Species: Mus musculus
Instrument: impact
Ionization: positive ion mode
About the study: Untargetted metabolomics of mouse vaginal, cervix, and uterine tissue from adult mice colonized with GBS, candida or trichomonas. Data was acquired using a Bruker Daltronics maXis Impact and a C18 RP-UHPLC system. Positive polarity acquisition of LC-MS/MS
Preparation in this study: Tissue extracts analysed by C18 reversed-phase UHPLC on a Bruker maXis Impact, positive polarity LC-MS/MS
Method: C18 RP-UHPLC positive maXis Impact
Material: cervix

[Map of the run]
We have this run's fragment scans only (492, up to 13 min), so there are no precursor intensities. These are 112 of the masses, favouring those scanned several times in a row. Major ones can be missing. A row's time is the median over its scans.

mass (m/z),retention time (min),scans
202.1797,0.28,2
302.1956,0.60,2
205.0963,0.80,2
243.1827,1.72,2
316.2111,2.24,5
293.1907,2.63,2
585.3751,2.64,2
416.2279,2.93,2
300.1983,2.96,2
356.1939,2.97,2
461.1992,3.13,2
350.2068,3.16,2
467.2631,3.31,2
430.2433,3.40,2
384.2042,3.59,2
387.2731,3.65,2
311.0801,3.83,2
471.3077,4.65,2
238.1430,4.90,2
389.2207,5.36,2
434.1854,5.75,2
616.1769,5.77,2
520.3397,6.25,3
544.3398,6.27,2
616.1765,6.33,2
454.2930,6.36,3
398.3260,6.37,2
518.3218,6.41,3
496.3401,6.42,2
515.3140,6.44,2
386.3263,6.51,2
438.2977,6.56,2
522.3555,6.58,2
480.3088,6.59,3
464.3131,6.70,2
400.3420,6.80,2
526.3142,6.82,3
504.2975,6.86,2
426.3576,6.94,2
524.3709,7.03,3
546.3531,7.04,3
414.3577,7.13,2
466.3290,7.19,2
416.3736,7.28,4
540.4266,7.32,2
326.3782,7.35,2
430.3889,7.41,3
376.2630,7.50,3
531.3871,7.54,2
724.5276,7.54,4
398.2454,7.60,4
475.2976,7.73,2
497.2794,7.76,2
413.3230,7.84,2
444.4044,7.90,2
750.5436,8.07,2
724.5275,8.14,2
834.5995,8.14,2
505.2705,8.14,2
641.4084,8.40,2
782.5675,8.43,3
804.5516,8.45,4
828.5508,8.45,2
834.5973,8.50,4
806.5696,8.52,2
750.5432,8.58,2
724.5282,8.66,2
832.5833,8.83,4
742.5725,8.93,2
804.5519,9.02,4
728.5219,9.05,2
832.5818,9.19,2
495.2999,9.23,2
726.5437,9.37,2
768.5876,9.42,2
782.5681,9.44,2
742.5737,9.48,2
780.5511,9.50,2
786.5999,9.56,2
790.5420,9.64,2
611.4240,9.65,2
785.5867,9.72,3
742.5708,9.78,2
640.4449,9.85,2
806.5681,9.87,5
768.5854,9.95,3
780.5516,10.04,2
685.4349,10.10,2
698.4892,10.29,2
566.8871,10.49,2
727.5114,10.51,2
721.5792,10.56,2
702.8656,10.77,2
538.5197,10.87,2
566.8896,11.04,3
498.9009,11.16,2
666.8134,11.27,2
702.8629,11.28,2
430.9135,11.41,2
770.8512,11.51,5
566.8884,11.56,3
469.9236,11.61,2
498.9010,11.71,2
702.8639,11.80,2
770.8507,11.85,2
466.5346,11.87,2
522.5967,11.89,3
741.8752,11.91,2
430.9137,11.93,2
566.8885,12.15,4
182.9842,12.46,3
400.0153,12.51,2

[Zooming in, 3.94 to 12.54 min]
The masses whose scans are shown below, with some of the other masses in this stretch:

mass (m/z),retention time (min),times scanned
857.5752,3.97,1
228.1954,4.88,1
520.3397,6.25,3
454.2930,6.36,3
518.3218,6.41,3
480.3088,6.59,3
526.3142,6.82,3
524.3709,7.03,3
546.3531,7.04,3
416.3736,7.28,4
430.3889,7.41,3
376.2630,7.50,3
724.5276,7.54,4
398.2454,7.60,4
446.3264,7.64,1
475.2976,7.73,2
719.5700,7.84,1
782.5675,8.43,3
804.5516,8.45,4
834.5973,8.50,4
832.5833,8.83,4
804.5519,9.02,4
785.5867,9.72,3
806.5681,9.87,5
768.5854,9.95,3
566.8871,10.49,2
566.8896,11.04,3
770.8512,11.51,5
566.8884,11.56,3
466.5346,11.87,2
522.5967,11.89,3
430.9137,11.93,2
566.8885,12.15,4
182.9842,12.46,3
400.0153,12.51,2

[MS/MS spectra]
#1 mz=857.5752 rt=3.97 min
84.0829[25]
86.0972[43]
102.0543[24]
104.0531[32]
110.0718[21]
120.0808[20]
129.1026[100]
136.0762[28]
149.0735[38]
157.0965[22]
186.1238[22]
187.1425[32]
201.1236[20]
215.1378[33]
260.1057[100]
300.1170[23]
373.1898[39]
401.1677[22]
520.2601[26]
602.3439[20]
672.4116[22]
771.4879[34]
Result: Small ions: 136.0762 C8H10NO+, 129.1026 C6H13N2O+, 120.0808 C8H10N+, 102.0543 C4H8NO2+, 86.0972 C5H12N+. Possible markers: 136.0762 (tyrosine immonium), 120.0808 (phenylalanine immonium), 86.0972 (leucine or isoleucine immonium).

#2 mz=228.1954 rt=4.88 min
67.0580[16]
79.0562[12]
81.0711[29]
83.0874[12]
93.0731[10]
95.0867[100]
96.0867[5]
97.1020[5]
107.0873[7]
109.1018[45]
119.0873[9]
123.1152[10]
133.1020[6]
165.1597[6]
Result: Tentative composition C13H26NO2+. This spectrum alone may not be enough to confirm it.

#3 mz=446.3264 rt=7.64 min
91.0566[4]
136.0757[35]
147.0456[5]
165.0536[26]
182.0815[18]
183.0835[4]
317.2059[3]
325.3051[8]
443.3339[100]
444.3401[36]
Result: Ion formula C27H44NO4+; adduct and structure open. Much of the strong signal is not assigned to this ion.

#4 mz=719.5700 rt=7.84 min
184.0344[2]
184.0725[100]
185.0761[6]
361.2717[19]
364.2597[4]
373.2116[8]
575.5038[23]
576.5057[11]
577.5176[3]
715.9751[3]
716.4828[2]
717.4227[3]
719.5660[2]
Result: Ion C39H80N2O7P+, likely [M+H]+ of C39H79N2O7P; structure open.
Peak assignments: 719.5660 precursor; 184.0725 C5H15NO4P+

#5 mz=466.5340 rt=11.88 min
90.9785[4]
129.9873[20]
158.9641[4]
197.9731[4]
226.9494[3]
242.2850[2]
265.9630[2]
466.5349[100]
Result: Reads as inorganic or metal-containing ion.

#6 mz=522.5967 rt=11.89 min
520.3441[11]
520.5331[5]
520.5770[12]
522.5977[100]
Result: Ion formula C36H76N+; adduct and structure open. This scan alone may not settle the call.

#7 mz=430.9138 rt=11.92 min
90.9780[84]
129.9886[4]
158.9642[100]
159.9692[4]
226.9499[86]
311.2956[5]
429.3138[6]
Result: Reads as salt cluster ion.

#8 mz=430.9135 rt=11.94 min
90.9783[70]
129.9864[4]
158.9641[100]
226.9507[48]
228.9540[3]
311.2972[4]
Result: Reads as salt cluster ion.

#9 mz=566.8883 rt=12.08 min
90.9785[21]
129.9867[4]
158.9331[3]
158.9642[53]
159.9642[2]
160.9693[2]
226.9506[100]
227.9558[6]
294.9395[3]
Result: Reads as salt cluster ion.

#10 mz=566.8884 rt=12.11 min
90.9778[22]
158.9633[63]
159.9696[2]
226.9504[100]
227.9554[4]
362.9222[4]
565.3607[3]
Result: Reads as salt cluster ion.

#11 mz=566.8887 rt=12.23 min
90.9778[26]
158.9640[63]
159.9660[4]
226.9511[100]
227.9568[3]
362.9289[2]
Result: Reads as salt cluster ion.

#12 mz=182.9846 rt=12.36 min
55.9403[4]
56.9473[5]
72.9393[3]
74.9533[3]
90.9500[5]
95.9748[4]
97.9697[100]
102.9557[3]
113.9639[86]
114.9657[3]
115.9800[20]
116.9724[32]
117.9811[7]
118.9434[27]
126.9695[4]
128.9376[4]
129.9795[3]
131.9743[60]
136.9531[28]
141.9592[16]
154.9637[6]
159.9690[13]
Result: Reads as inorganic or metal-containing ion.

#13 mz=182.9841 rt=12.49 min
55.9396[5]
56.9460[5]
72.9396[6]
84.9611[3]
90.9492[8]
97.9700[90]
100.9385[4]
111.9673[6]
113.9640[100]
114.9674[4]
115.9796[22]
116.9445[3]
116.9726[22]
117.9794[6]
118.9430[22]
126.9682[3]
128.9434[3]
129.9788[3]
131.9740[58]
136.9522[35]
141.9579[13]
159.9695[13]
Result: Reads as inorganic or metal-containing ion.

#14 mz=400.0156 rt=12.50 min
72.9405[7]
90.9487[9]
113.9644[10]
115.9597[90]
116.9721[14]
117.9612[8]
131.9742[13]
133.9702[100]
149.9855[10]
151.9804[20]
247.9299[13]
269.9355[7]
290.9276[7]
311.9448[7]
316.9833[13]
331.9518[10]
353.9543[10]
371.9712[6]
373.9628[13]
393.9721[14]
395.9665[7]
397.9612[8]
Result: Reads as inorganic or metal-containing ion.

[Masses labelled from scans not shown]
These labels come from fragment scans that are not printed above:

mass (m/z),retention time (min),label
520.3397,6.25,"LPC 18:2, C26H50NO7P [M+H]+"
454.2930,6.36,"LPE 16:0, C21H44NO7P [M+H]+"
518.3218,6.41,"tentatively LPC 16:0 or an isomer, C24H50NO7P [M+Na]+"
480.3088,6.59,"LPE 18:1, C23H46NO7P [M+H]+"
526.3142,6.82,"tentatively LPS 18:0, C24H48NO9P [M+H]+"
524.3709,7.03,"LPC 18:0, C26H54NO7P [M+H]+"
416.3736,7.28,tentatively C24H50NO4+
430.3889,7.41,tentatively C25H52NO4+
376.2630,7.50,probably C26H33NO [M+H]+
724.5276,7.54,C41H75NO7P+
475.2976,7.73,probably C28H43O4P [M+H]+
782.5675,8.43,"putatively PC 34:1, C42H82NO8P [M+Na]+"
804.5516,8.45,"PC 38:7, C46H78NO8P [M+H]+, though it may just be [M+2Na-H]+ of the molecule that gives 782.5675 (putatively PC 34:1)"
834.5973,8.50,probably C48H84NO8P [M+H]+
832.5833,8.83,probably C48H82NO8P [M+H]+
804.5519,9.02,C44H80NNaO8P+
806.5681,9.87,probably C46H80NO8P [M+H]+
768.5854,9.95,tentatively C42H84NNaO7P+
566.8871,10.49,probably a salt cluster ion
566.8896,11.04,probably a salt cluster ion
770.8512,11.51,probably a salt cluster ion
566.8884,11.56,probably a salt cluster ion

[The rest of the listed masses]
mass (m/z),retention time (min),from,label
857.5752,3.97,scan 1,no label
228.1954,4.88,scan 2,tentatively C13H26NO2+
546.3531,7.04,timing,probably [M+Na]+ of the molecule that gives 524.3709 (LPC 18:0)
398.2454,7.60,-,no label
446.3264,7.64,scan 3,probably C27H44NO4+ (the spectrum may be mixed)
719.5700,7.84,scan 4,probably C39H79N2O7P [M+H]+
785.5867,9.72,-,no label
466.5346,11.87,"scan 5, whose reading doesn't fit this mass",no label
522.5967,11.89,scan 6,probably C36H76N+
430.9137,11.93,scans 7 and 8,probably a salt cluster ion
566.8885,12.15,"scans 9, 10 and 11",probably a salt cluster ion
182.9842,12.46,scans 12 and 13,probably an inorganic or metal-containing ion
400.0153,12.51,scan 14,probably an inorganic or metal-containing ion

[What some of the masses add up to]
- At 7.03 min, 2 masses probably come from one molecule, LPC 18:0 (C26H54NO7P): 524.3709 [M+H]+ and 546.3531 [M+Na]+.